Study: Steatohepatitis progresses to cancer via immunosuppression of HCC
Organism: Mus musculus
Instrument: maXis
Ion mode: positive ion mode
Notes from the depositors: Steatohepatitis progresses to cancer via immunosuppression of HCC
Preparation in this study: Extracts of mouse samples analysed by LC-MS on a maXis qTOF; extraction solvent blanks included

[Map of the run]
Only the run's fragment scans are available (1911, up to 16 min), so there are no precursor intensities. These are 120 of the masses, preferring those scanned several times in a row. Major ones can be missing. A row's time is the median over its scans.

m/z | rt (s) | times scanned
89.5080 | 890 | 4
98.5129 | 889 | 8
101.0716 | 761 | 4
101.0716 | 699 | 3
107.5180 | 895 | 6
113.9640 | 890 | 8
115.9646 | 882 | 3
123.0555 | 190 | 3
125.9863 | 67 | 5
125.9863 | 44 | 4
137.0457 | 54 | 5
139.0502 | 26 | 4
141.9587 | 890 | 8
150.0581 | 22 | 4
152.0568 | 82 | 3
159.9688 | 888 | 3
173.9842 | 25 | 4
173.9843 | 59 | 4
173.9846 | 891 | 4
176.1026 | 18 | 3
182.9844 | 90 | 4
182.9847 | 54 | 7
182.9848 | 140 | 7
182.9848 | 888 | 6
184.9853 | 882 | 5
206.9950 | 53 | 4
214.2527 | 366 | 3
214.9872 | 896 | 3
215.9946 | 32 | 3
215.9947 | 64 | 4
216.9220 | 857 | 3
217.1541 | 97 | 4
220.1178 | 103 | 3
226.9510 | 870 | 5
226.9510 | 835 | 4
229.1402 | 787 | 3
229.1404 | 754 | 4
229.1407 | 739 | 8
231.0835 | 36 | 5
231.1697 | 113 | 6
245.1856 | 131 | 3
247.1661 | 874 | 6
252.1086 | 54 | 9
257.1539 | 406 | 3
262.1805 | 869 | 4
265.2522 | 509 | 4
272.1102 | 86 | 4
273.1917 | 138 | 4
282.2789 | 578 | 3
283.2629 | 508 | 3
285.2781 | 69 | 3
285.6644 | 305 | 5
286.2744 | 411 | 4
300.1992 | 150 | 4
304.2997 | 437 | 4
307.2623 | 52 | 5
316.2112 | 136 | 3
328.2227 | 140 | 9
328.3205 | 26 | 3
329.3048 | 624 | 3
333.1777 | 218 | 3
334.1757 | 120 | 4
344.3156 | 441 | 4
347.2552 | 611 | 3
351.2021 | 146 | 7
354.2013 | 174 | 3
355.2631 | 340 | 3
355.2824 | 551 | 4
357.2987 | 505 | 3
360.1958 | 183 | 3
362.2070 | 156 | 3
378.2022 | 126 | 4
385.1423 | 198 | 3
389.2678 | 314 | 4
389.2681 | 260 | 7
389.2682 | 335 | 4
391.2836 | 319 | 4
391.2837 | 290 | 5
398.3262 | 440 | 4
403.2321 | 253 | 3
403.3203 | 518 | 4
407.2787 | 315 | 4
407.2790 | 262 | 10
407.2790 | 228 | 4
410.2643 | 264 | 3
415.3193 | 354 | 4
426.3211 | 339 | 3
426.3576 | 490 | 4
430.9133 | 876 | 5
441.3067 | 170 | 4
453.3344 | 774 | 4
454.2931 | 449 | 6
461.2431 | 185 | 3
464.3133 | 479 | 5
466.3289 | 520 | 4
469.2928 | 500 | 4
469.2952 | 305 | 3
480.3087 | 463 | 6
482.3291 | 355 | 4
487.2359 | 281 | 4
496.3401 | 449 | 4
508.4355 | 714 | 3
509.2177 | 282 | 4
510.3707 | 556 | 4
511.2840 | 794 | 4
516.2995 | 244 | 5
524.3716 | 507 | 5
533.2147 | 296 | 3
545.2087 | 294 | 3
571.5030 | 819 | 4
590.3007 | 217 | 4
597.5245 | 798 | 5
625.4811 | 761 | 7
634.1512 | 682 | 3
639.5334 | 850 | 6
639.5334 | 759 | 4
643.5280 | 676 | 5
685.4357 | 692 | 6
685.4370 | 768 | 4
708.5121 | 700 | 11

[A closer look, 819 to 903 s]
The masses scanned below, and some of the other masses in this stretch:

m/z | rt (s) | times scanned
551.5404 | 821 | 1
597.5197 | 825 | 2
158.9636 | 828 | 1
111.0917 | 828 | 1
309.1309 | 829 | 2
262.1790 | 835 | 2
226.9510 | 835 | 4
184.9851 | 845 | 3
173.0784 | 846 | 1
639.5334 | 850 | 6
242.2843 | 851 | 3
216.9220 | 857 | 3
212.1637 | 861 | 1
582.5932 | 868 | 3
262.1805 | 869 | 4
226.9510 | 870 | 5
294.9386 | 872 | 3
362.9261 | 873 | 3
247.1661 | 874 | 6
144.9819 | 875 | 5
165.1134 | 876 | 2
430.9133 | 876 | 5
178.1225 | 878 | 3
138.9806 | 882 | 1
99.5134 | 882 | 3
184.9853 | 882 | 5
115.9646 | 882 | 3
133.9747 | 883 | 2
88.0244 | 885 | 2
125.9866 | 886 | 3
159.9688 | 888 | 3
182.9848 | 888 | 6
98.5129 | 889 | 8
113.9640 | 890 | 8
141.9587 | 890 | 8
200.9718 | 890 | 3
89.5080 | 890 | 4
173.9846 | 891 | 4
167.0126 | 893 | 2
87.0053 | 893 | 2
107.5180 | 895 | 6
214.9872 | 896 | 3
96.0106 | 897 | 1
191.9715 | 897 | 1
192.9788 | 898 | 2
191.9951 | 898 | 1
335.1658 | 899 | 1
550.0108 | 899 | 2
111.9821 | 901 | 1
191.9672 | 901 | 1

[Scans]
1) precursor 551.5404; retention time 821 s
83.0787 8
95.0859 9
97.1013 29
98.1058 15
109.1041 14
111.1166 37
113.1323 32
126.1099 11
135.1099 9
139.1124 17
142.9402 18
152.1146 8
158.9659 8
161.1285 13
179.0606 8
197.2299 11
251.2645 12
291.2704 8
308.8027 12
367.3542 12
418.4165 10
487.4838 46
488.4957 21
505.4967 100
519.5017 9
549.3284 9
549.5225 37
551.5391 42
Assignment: Small ions: 161.1285 C7H17N2O2+, 113.1323 C8H17+, 111.1166 C8H15+, 97.1013 C7H13+, 95.0859 C7H11+.

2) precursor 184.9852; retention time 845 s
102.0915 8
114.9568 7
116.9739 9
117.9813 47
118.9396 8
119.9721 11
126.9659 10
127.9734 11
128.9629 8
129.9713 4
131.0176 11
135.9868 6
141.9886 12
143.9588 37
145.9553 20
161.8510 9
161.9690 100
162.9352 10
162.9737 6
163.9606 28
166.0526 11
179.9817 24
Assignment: Likely inorganic or metal-containing ion.

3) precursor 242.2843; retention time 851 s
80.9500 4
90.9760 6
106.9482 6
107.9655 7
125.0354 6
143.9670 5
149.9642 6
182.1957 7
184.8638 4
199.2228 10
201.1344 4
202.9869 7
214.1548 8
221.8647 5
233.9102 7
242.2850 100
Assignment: Tentative composition C16H36N+.

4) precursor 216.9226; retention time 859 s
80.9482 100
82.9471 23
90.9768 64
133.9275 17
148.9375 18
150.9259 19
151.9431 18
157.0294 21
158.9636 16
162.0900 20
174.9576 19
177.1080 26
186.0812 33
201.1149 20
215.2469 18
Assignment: Likely inorganic or metal-containing ion.

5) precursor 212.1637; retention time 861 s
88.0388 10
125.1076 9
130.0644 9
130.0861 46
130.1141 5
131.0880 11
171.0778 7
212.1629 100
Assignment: C12H22NO2+; most likely C12H21NO2 as [M+H]+. No structure assigned. A better scan would help confirm this.
Chance of each structure for C12H21NO2 [M+H]+: 1-(cyclohexylamino)cyclopentane-1-carboxylic acid, O=C(O)C1(NC2CCCCC2)CCCC1 (0.12); cyclohexyl piperidine-2-carboxylate, O=C(OC1CCCCC1)C1CCCCN1 (0.03); cyclohexyl piperidine-1-carboxylate, O=C(OC1CCCCC1)N1CCCCC1 (0.03); not listed (0.82)
Fragment ions: 212.1629: precursor; 130.0861: C6H12NO2+; 88.0388: C3H6NO2+

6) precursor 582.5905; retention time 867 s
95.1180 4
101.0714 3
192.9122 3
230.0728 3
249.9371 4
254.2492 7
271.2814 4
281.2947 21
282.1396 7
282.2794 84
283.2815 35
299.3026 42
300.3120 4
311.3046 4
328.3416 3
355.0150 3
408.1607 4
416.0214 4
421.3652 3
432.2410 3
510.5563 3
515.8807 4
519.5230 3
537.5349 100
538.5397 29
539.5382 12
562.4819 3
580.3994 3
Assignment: [M+NH4]+ of C36H72N2O2; a weak lead is N-[2-(hexadecanoylamino)ethyl]octadecanamide, CCCCCCCCCCCCCCCCCC(=O)NCCNC(=O)CCCCCCCCCCCCCCC or something close to it.
Fragment ions: 537.5349: C34H69N2O2+; 311.3046: C19H39N2O+; 282.2794: C18H36NO+; 281.2947: C18H37N2+

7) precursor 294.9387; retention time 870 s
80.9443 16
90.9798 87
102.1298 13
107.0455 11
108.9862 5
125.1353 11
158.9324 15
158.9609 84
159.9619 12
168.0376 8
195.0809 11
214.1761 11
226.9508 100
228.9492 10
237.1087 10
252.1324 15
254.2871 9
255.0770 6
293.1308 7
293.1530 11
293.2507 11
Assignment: Likely salt cluster ion.

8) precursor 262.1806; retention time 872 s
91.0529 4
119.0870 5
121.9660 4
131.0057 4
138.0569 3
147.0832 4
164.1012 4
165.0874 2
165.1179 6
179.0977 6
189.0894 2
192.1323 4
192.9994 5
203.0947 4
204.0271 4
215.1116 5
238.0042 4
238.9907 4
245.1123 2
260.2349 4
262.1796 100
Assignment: Tentative composition C16H24NO2+. A better scan would help confirm this.

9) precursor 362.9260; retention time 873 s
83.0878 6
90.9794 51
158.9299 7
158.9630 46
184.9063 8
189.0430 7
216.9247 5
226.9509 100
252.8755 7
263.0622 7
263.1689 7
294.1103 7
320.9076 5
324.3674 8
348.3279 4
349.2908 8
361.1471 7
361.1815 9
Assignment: Likely salt cluster ion.

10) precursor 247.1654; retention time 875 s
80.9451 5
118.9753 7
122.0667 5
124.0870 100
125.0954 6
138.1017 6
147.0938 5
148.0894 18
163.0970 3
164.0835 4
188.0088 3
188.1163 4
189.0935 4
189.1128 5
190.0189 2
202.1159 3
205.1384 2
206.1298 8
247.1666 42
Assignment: Tentative composition C12H19N6+. A better scan would help confirm this.
Fragment ions: 247.1666: precursor; 189.1128: C10H13N4+; 138.1017: C7H12N3+; 124.0870: C6H10N3+

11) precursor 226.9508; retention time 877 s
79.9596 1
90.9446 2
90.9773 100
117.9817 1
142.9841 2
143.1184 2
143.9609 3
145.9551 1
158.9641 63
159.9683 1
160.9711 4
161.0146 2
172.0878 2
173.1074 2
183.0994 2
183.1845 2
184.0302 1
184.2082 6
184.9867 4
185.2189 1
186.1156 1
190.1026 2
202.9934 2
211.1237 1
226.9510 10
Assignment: Likely salt cluster ion.

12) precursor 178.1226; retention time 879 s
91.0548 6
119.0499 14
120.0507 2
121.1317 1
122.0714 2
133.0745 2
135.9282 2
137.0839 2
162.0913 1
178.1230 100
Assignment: C11H16NO+; most likely C11H15NO as [M+H]+. No structure assigned.
Fragment ions: 178.1230: precursor; 162.0913: C10H12NO+; 137.0839: C8H11NO+•; 122.0714: C8H10O+•; 119.0499: C8H7O+; 91.0548: C7H7+

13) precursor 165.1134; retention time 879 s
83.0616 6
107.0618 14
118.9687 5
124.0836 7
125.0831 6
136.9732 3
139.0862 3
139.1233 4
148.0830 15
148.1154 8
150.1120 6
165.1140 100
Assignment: The ion is C8H13N4+. A better scan would help confirm this.

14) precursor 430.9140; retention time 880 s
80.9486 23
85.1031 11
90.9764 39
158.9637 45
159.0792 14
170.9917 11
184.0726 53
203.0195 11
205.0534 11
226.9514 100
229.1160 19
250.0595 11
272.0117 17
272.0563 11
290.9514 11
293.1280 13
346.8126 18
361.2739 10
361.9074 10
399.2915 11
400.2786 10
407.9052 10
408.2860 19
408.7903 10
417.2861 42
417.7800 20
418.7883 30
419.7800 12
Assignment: Likely salt cluster ion. A better scan would help confirm this.

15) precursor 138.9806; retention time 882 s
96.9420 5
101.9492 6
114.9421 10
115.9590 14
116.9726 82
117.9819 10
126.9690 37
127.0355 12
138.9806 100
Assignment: Likely inorganic or metal-containing ion.

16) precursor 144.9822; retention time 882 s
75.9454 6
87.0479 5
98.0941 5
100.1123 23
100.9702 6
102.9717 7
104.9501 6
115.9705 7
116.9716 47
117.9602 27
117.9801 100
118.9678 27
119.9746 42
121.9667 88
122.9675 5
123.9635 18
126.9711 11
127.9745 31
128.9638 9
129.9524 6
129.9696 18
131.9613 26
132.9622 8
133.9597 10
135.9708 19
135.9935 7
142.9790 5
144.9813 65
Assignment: Likely inorganic or metal-containing ion.

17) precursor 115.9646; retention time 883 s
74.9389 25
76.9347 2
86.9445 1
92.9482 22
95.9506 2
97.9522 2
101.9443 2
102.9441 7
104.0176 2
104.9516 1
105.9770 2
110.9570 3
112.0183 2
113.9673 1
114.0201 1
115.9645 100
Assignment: Likely inorganic or metal-containing ion.

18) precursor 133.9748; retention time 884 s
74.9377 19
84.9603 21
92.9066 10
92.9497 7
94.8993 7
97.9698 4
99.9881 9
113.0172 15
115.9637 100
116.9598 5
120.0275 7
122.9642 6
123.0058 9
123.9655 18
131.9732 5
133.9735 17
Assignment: Likely inorganic or metal-containing ion.

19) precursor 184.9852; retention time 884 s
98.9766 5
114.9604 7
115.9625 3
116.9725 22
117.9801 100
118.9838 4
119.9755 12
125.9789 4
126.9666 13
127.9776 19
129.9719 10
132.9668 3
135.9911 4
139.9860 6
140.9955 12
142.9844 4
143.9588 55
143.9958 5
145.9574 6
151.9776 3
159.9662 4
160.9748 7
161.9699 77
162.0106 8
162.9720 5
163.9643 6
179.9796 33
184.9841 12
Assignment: Likely inorganic or metal-containing ion.

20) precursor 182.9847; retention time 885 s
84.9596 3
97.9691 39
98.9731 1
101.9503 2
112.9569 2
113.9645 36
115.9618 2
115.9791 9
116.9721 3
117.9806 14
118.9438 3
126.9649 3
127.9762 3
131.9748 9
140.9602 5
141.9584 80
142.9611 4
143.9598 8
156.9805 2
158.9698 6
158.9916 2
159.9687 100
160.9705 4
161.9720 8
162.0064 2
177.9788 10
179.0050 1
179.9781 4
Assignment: Likely inorganic or metal-containing ion.

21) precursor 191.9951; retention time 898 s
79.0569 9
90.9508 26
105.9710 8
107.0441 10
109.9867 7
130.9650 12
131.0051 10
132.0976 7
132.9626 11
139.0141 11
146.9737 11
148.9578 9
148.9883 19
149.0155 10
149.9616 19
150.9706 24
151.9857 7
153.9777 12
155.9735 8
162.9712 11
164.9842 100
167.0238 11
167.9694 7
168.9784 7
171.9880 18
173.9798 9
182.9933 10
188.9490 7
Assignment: Likely inorganic or metal-containing ion.

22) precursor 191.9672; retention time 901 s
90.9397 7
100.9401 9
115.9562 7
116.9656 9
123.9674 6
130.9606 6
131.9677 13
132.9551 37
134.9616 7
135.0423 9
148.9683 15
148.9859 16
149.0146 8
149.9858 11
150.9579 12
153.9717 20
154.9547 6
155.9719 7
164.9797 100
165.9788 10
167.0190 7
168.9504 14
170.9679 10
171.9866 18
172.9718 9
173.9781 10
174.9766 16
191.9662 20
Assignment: Likely inorganic or metal-containing ion.

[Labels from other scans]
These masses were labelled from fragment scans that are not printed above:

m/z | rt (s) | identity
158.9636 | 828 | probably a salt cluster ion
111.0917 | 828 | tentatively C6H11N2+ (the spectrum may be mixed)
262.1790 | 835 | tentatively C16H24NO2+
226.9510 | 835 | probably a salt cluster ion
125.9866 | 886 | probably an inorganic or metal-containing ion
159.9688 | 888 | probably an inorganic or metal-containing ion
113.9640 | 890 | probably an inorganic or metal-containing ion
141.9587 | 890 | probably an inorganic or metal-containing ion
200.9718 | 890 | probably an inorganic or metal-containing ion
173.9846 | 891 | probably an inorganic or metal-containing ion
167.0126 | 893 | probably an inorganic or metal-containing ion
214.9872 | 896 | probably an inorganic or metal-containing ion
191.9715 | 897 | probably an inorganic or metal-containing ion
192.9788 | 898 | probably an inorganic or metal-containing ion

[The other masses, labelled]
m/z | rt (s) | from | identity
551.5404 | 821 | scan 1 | no label
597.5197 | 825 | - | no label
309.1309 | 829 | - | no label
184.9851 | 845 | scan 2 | probably an inorganic or metal-containing ion
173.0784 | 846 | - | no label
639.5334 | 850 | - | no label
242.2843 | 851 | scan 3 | tentatively C16H36N+
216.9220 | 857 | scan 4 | probably an inorganic or metal-containing ion
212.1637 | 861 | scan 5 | probably C12H21NO2 [M+H]+
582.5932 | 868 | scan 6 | tentatively N-[2-(hexadecanoylamino)ethyl]octadecanamide or an isomer, C36H72N2O2 [M+NH4]+, usually a lab contaminant
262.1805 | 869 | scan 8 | tentatively C16H24NO2+
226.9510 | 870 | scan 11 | probably a salt cluster ion
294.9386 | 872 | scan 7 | probably a salt cluster ion
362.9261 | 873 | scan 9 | probably a salt cluster ion
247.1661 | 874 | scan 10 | tentatively C12H19N6+
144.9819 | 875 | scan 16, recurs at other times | probably an inorganic or metal-containing ion (perhaps background, or a peak's tail)
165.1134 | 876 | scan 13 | probably C8H13N4+
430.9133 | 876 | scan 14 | probably a salt cluster ion
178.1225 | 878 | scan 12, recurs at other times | probably C11H15NO [M+H]+ (perhaps background, or a peak's tail)
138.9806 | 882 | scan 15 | probably an inorganic or metal-containing ion
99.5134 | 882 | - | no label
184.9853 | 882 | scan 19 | probably an inorganic or metal-containing ion
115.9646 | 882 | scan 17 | probably an inorganic or metal-containing ion
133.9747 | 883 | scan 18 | probably an inorganic or metal-containing ion
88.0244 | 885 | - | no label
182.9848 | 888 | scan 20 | probably an inorganic or metal-containing ion
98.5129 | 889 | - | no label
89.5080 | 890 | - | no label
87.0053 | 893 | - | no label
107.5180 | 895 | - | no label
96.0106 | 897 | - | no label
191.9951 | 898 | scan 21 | probably an inorganic or metal-containing ion
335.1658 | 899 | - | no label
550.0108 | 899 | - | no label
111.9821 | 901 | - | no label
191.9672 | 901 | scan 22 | probably an inorganic or metal-containing ion